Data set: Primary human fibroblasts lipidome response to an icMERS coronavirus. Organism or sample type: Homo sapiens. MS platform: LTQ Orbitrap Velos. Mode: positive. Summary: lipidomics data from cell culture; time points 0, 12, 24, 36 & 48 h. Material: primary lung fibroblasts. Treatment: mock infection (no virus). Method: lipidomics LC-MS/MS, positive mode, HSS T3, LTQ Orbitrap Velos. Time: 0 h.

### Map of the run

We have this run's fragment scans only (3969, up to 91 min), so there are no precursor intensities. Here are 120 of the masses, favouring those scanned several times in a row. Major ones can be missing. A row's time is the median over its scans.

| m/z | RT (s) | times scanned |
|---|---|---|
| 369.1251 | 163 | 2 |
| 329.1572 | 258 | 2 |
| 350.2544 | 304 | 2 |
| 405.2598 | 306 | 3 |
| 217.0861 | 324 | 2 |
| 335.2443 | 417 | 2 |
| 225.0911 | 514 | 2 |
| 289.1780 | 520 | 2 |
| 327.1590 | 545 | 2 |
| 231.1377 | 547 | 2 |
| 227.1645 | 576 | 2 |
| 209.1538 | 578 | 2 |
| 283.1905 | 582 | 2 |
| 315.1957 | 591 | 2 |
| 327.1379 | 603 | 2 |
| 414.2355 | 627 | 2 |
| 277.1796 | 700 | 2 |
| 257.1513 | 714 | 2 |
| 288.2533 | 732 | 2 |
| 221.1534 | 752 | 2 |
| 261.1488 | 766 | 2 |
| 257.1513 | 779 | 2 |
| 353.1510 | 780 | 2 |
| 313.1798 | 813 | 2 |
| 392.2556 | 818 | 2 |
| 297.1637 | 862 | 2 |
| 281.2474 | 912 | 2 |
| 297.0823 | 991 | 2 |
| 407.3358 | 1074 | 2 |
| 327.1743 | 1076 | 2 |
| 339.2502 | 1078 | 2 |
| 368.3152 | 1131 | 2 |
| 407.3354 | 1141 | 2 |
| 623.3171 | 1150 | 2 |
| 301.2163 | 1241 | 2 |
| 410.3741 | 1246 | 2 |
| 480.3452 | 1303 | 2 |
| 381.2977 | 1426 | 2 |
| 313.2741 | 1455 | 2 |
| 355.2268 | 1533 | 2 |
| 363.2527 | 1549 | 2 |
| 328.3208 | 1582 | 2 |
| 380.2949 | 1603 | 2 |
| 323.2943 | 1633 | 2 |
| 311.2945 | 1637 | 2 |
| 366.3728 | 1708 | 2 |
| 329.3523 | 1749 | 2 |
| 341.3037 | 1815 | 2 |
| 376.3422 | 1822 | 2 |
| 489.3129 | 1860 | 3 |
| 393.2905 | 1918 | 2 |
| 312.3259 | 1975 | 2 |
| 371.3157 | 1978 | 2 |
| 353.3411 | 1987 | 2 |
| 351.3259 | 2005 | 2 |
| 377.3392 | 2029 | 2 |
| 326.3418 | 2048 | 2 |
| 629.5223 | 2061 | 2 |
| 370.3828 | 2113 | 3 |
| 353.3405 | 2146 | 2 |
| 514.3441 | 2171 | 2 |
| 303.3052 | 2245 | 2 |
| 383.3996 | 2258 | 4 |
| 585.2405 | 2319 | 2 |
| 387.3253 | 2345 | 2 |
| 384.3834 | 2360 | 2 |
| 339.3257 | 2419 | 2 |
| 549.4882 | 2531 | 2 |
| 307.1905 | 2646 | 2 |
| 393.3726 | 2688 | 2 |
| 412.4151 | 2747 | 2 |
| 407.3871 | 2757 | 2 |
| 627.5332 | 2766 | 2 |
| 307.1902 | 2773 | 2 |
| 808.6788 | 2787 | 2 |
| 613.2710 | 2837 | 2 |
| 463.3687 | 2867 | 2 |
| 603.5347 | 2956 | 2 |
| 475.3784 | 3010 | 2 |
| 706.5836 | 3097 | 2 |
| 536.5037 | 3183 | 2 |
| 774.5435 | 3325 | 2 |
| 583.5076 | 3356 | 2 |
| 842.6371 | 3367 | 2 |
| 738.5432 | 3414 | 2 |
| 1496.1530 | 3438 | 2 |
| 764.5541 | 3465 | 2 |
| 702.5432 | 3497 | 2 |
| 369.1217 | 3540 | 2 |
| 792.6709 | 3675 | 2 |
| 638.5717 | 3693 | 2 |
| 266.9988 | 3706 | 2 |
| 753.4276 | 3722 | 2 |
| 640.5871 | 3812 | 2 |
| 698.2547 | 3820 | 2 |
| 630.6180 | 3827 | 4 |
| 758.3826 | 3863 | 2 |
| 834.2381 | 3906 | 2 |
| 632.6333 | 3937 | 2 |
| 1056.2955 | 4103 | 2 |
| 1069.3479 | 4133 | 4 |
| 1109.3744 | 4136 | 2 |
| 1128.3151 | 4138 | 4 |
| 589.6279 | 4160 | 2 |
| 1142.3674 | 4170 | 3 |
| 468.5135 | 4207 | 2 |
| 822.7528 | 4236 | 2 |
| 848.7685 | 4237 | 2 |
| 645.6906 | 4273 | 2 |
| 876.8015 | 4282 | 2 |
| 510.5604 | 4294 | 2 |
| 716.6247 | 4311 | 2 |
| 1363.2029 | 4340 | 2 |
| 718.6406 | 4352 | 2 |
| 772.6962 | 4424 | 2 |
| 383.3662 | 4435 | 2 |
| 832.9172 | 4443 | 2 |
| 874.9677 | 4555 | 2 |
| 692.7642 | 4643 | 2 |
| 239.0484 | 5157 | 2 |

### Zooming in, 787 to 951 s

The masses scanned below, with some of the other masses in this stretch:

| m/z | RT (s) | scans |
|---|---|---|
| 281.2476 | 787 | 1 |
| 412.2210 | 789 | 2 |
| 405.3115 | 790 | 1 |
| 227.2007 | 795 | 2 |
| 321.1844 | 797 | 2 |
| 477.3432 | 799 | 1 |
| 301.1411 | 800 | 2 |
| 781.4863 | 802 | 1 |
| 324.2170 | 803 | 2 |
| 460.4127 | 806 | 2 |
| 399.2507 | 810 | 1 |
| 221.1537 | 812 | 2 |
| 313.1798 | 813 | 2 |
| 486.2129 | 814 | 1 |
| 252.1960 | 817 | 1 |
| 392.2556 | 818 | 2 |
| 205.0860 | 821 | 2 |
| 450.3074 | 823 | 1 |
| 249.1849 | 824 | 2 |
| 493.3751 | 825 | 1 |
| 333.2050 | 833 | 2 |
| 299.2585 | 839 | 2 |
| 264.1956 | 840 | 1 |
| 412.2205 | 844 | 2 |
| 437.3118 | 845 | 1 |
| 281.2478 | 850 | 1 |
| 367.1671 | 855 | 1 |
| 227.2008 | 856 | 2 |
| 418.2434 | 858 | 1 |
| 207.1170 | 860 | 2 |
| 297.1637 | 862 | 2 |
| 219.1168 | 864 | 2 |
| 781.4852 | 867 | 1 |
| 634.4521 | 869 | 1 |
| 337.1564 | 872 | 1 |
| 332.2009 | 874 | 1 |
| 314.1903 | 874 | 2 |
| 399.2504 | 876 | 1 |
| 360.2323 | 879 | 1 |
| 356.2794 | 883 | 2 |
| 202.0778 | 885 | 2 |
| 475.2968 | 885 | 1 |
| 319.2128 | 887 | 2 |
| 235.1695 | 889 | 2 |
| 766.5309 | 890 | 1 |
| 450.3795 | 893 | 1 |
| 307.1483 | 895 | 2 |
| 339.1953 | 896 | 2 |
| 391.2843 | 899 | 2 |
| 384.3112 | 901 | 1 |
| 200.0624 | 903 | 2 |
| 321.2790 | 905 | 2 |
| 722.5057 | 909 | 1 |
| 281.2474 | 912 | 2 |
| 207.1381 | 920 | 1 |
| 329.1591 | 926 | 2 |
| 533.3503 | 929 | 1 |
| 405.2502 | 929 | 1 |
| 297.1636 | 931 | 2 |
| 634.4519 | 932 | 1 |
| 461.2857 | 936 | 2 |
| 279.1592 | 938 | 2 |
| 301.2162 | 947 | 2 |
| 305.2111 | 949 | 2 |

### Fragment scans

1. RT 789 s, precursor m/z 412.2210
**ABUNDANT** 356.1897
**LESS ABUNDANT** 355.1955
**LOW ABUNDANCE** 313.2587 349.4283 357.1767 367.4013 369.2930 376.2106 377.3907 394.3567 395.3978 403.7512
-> Best ion formula, uncertain: C21H31N3NaO4+. This ion alone may not settle the call. Some main peaks are unassigned, so the spectrum may be mixed.

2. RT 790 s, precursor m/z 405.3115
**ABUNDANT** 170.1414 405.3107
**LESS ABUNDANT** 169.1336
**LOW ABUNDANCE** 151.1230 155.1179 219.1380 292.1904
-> Ranked ion formulas (unconfirmed): C24H41N2O3+ 0.83. The first would be C24H40N2O3 as [M+H]+. If C24H41N2O3+: fragments: 292.1904 C17H26NO3+, 219.1380 C14H19O2+, 169.1336 C9H17N2O+, 155.1179 C8H15N2O+. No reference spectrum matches.

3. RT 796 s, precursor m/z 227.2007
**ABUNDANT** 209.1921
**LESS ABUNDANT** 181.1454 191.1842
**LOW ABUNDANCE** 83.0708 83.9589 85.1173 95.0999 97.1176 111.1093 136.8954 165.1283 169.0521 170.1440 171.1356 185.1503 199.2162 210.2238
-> Likely formula C14H26O2 ([M+H]+, ion C14H27O2+).

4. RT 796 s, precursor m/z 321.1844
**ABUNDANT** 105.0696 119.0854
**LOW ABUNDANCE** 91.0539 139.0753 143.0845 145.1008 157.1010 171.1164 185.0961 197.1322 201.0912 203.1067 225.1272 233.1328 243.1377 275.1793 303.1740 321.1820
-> Likely formula C22H24O2 ([M+H]+, ion C22H25O2+).
Assigned peaks:
321.1820 = precursor
275.1793 = C21H23+ (loss of CH2O2)
243.1377 = C16H19O2+ (loss of C6H6)
233.1328 = C18H17+ (loss of C4H8O2)
203.1067 = C13H15O2+
201.0912 = C13H13O2+
171.1164 = C13H15+
157.1010 = C12H13+
139.0753 = C8H11O2+
119.0854 = C9H11+
105.0696 = C8H9+
91.0539 = C7H7+

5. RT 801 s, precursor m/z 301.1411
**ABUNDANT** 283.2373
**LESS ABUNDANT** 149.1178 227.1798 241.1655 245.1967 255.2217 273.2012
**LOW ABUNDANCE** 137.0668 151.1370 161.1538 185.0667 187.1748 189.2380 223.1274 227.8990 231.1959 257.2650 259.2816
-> Best ion formula, uncertain: C16H22NaO4+. Some main peaks are unassigned, so the spectrum may be mixed.

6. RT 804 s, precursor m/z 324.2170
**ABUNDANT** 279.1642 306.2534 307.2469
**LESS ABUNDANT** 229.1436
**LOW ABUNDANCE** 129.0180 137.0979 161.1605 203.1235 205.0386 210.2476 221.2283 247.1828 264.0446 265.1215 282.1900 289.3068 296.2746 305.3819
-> Best ion formula, uncertain: C18H30NO4+. Some main peaks are unassigned, so the spectrum may be mixed.

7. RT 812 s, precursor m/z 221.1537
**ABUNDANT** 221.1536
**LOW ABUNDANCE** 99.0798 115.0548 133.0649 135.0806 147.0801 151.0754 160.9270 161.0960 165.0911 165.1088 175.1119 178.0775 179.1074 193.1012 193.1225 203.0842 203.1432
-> Likely formula C14H20O2 ([M+H]+, ion C14H21O2+).
Assigned peaks:
221.1536 = precursor
203.1432 = C14H19O+ (loss of H2O)
193.1225 = C12H17O2+ (loss of C2H4)
179.1074 = C11H15O2+ (loss of C3H6)
175.1119 = C12H15O+ (loss of C2H6O)
165.0911 = C10H13O2+ (loss of C4H8)
161.0960 = C11H13O+ (loss of C3H8O)
151.0754 = C9H11O2+ (loss of C5H10)
147.0801 = C10H11O+ (loss of C4H10O)
135.0806 = C9H11O+ (loss of C5H10O)
133.0649 = C9H9O+ (loss of C5H12O)
115.0548 = C9H7+
99.0798 = C6H11O+

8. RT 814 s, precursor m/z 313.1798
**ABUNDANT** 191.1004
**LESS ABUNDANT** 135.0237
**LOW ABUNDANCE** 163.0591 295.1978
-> Ion formula C20H25O3+; adduct and structure open. A better scan would help confirm this. Some main peaks are unassigned, so the spectrum may be mixed.

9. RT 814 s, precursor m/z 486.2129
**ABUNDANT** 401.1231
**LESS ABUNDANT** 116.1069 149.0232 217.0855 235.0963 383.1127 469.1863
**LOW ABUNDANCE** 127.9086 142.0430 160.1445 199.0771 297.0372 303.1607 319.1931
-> Best ion formula, uncertain: C26H32NO8+.
Assigned peaks:
469.1863 = C26H29O8+ (loss of NH3)
401.1231 = C21H21O8+ (loss of C5H11N)
383.1127 = C21H19O7+
235.0963 = C13H15O4+
217.0855 = C13H13O3+
149.0232 = C8H5O3+

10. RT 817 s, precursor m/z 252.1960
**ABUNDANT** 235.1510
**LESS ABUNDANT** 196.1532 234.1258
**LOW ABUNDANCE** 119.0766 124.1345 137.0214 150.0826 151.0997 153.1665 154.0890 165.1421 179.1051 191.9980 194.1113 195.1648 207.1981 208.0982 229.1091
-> Ion formula C15H26NO2+; adduct and structure open. A better scan would help confirm this. Some main peaks are unassigned, so the spectrum may be mixed.

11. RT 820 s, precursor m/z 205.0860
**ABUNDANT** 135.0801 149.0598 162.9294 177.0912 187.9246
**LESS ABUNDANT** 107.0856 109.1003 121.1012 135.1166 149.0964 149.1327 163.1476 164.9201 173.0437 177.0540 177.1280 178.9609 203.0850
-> Best ion formula, uncertain: C12H13O3+. This spectrum alone may not be enough to confirm it.

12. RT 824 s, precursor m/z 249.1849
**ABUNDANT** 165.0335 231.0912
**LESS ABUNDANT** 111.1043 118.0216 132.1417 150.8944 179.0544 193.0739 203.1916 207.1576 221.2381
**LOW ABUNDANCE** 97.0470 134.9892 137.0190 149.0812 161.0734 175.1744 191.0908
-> Ion formula C16H25O2+; adduct and structure open. A better scan would help confirm this. Some main peaks are unassigned, so the spectrum may be mixed.

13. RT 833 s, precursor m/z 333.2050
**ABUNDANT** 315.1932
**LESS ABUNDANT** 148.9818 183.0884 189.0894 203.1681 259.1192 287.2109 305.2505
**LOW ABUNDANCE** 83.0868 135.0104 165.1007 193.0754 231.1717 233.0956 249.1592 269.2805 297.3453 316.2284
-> Best ion formula, uncertain: C20H29O4+. A better scan would help confirm this. Some main peaks are unassigned, so the spectrum may be mixed.

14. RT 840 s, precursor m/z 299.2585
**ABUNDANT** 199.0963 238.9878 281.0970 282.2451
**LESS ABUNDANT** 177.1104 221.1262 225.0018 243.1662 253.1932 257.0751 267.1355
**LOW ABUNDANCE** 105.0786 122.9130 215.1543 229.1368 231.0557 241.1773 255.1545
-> Best ion formula, uncertain: C18H35O3+. A better scan would help confirm this. Some main peaks are unassigned, so the spectrum may be mixed.

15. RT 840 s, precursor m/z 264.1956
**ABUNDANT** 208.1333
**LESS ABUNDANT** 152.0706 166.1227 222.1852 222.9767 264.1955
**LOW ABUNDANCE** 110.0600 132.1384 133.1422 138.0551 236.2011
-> Ion formula C16H26NO2+; adduct and structure open.
Assigned peaks:
264.1955 = precursor
236.2011 = C15H26NO+ (loss of CO)
222.1852 = C14H24NO+ (loss of C2H2O)
208.1333 = C12H18NO2+ (loss of C4H8)
166.1227 = C10H16NO+ (loss of C6H10O)
152.0706 = C8H10NO2+
138.0551 = C7H8NO2+
110.0600 = C6H8NO+

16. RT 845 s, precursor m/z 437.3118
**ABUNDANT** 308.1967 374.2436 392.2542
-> Best ion formula, uncertain: C23H41N4O4+.
Assigned peaks:
392.2542 = C21H34N3O4+ (loss of C2H7N)
374.2436 = C21H32N3O3+
308.1967 = C16H26N3O3+

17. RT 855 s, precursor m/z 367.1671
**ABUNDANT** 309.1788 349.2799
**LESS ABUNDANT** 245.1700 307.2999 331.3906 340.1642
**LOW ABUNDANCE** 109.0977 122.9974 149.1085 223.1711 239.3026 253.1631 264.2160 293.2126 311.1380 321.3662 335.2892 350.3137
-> Best ion formula, uncertain: C24H24NaO2+. This ion alone may not settle the call. Some main peaks are unassigned, so the spectrum may be mixed.

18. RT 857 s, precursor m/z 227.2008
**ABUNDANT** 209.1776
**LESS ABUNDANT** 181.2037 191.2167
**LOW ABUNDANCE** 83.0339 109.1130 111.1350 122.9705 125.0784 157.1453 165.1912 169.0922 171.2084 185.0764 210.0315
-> Ion formula C14H27O2+; adduct and structure open. A better scan would help confirm this. Some main peaks are unassigned, so the spectrum may be mixed.

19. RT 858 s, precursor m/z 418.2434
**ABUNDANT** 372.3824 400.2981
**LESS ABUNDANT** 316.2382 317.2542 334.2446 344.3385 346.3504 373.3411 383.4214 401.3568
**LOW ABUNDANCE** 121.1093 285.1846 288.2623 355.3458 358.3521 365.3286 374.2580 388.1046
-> Best ion formula, uncertain: C21H32N5O4+. A better scan would help confirm this. Some main peaks are unassigned, so the spectrum may be mixed.

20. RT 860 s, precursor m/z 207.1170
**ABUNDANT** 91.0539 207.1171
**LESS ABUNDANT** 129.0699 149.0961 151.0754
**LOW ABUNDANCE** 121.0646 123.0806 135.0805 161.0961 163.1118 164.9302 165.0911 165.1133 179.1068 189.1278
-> Best ion formula, uncertain: C16H15+.
Assigned peaks:
207.1171 = precursor
129.0699 = C10H9+ (loss of C6H6)
91.0539 = C7H7+

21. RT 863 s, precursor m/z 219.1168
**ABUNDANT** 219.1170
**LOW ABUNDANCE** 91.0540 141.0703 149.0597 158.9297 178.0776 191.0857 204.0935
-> Best ion formula, uncertain: C17H15+.
Assigned peaks:
219.1170 = precursor
204.0935 = C16H12+•
191.0857 = C15H11+ (loss of C2H4)
178.0776 = C14H10+•
141.0703 = C11H9+ (loss of C6H6)
91.0540 = C7H7+

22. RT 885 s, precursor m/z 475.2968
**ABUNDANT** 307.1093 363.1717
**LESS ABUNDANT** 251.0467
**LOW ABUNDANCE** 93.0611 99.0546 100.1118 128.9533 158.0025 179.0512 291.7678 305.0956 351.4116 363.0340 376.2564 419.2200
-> Likely formula C28H43O4P ([M+H]+, ion C28H44O4P+).
Assigned peaks:
363.1717 = C20H28O4P+
307.1093 = C16H20O4P+
251.0467 = C12H12O4P+

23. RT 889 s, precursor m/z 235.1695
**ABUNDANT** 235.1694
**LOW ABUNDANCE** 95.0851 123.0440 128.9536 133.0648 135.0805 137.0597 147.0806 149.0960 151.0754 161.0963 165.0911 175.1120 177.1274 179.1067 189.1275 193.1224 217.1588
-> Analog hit: Cashmeran | CC1C(C)(C)C2=C(C(=O)CCC2)C1(C)C | [M+H]+ | delta +27.9949 | +CO. Ion C15H23O2+, neutral C15H22O2. The formula is firmer than the structure.
Assigned peaks:
235.1694 = precursor
217.1588 = C15H21O+ (loss of H2O)
193.1224 = C12H17O2+ (loss of C3H6)
189.1275 = C13H17O+ (loss of C2H6O)
179.1067 = C11H15O2+ (loss of C4H8)
177.1274 = C12H17O+ (loss of C3H6O)
175.1120 = C12H15O+ (loss of C3H8O)
165.0911 = C10H13O2+ (loss of C5H10)
161.0963 = C11H13O+ (loss of C4H10O)
151.0754 = C9H11O2+ (loss of C6H12)
149.0960 = C10H13O+ (loss of C5H10O)
147.0806 = C10H11O+ (loss of C5H12O)
137.0597 = C8H9O2+ (loss of C7H14)
135.0805 = C9H11O+
133.0648 = C9H9O+
123.0440 = C7H7O2+
95.0851 = C7H11+

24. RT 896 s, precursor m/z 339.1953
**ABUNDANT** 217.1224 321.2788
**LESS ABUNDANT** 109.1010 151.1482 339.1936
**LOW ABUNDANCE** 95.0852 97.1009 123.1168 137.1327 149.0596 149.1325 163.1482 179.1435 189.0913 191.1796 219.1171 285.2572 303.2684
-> Likely formula C22H26O3 ([M+H]+, ion C22H27O3+).
Assigned peaks:
339.1936 = precursor
219.1171 = C17H15+
217.1224 = C14H17O2+
191.1796 = C14H23+
189.0913 = C12H13O2+
179.1435 = C12H19O+
163.1482 = C12H19+
151.1482 = C11H19+
149.1325 = C11H17+
149.0596 = C9H9O2+
137.1327 = C10H17+
123.1168 = C9H15+
109.1010 = C8H13+
95.0852 = C7H11+

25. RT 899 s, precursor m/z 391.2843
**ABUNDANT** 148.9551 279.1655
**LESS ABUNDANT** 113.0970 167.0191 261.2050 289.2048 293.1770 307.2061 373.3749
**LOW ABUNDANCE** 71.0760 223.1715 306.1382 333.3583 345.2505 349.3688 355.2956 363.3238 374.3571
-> Best ion formula, uncertain: C24H39O4+. Some main peaks are unassigned, so the spectrum may be mixed.

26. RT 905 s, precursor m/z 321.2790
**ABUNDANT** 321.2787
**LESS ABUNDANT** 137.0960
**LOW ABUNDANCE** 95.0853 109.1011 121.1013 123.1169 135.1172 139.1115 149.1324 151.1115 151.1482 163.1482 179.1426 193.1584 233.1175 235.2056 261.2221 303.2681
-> Likely formula C21H36O2 ([M+H]+, ion C21H37O2+).
Assigned peaks:
321.2787 = precursor
303.2681 = C21H35O+ (loss of H2O)
261.2221 = C18H29O+ (loss of C3H8O)
235.2056 = C16H27O+ (loss of C5H10O)
193.1584 = C13H21O+
179.1426 = C12H19O+
163.1482 = C12H19+
151.1482 = C11H19+
151.1115 = C10H15O+
149.1324 = C11H17+
139.1115 = C9H15O+
137.0960 = C9H13O+
135.1172 = C10H15+
123.1169 = C9H15+
121.1013 = C9H13+
109.1011 = C8H13+
95.0853 = C7H11+

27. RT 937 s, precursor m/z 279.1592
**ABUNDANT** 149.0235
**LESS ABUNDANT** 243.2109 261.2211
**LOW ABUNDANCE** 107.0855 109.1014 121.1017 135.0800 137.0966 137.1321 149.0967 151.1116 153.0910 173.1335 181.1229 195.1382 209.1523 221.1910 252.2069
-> Ion formula C16H23O4+; adduct and structure open. Class: Benzene and substituted derivatives.
Assigned peaks:
195.1382 = C12H19O2+ (loss of C4H4O2)
181.1229 = C11H17O2+ (loss of C5H6O2)
153.0910 = C9H13O2+
151.1116 = C10H15O+
149.0967 = C10H13O+
149.0235 = C8H5O3+
137.1321 = C10H17+
137.0966 = C9H13O+
135.0800 = C9H11O+
121.1017 = C9H13+
109.1014 = C8H13+
107.0855 = C8H11+
Possible structures for C16H22O4 [M+H]+ (probability):
Dibutyl phthalate, CCCCOC(=O)c1ccccc1C(=O)OCCCC 0.10
Octyl hydrogen phthalate, CCCCCCCCOC(=O)c1ccccc1C(=O)O 0.03
Diisobutyl phthalate, CC(C)COC(=O)c1ccccc1C(=O)OCC(C)C 0.03
something else 0.84

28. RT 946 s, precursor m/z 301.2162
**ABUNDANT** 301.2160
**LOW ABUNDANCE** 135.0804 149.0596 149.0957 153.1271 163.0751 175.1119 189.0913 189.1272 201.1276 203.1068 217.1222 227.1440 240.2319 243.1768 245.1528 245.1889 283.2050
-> Ion formula C20H29O2+; adduct and structure open.
Assigned peaks:
301.2160 = precursor
283.2050 = C20H27O+ (loss of H2O)
245.1889 = C17H25O+ (loss of C3H4O)
245.1528 = C16H21O2+ (loss of C4H8)
217.1222 = C14H17O2+ (loss of C6H12)
203.1068 = C13H15O2+ (loss of C7H14)
201.1276 = C14H17O+
189.1272 = C13H17O+
189.0913 = C12H13O2+
175.1119 = C12H15O+
163.0751 = C10H11O2+
153.1271 = C10H17O+
149.0957 = C10H13O+
149.0596 = C9H9O2+
135.0804 = C9H11O+

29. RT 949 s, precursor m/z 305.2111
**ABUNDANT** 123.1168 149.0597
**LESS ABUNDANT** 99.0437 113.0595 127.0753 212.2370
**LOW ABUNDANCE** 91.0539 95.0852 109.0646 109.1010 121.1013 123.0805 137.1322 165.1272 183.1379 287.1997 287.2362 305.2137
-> Ion formula C19H29O3+; adduct and structure open.
Assigned peaks:
305.2137 = precursor
287.1997 = C19H27O2+ (loss of H2O)
183.1379 = C11H19O2+
165.1272 = C11H17O+
149.0597 = C9H9O2+
137.1322 = C10H17+
127.0753 = C7H11O2+
123.1168 = C9H15+
123.0805 = C8H11O+
121.1013 = C9H13+
113.0595 = C6H9O2+
109.1010 = C8H13+
109.0646 = C7H9O+
99.0437 = C5H7O2+
95.0852 = C7H11+
91.0539 = C7H7+

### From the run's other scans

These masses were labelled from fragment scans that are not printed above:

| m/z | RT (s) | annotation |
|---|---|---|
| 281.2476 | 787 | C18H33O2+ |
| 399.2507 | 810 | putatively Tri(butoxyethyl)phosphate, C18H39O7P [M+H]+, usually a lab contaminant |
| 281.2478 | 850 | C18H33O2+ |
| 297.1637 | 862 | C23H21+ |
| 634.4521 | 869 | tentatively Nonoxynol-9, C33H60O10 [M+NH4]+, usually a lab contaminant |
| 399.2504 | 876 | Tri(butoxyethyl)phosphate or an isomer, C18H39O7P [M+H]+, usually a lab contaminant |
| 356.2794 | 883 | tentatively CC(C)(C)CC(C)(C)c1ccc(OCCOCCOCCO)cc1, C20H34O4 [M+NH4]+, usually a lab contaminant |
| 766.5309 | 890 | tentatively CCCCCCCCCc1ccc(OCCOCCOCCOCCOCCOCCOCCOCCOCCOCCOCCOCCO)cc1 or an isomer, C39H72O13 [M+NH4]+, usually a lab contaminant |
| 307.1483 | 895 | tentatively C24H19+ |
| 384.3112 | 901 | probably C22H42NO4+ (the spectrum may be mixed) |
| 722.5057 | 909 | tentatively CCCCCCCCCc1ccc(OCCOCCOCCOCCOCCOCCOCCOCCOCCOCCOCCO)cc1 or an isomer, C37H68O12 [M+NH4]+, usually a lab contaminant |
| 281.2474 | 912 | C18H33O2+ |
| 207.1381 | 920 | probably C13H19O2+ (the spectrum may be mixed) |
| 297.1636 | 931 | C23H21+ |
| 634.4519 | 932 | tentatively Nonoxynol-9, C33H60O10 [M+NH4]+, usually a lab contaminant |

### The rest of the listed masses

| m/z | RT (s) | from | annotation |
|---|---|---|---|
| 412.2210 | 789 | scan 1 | tentatively C21H31N3NaO4+ (the spectrum may be mixed) |
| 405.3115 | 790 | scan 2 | no label |
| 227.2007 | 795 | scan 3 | probably C14H26O2 [M+H]+ |
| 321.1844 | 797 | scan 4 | probably C22H24O2 [M+H]+ |
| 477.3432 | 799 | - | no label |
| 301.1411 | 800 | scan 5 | tentatively C16H22NaO4+ (the spectrum may be mixed) |
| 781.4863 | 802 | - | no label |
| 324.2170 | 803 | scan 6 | tentatively C18H30NO4+ (the spectrum may be mixed) |
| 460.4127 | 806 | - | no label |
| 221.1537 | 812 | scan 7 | probably C14H20O2 [M+H]+ |
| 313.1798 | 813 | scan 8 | probably C20H25O3+ (the spectrum may be mixed) |
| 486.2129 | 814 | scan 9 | tentatively C26H32NO8+ |
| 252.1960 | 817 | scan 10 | probably C15H26NO2+ (the spectrum may be mixed) |
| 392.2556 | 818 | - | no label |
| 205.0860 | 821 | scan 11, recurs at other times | tentatively C12H13O3+ (perhaps background, or a peak's tail) |
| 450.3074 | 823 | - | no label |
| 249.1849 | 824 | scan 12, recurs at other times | probably C16H25O2+ (the spectrum may be mixed) (perhaps background, or a peak's tail) |
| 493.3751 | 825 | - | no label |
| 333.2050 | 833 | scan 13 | tentatively C20H29O4+ (the spectrum may be mixed) |
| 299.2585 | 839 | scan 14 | tentatively C18H35O3+ (the spectrum may be mixed) |
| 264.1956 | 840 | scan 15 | C16H26NO2+ |
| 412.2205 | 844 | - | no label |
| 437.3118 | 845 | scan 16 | tentatively C23H41N4O4+ |
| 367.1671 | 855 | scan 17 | tentatively C24H24NaO2+ (the spectrum may be mixed) |
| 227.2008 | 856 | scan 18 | probably C14H27O2+ (the spectrum may be mixed) |
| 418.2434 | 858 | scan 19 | tentatively C21H32N5O4+ (the spectrum may be mixed) |
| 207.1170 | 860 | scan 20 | tentatively C16H15+ |
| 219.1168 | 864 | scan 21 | tentatively C17H15+ |
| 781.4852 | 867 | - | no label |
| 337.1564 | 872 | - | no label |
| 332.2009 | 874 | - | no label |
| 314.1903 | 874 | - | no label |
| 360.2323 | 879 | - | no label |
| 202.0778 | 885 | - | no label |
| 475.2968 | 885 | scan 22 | probably C28H43O4P [M+H]+ |
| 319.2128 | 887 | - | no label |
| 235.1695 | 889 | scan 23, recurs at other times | probably C15H22O2 [M+H]+ (perhaps background, or a peak's tail) |
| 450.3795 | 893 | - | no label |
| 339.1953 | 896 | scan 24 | probably C22H26O3 [M+H]+ |
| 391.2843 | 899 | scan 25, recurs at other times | tentatively C24H39O4+ (the spectrum may be mixed) (perhaps background, or a peak's tail) |
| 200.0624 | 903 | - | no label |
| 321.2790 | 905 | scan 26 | probably C21H36O2 [M+H]+ |
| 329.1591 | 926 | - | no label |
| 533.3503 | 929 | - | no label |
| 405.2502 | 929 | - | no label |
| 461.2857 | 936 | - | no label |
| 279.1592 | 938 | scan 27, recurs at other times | C16H23O4+ (perhaps background, or a peak's tail) |
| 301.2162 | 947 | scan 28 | C20H29O2+ |
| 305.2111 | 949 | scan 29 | C19H29O3+ |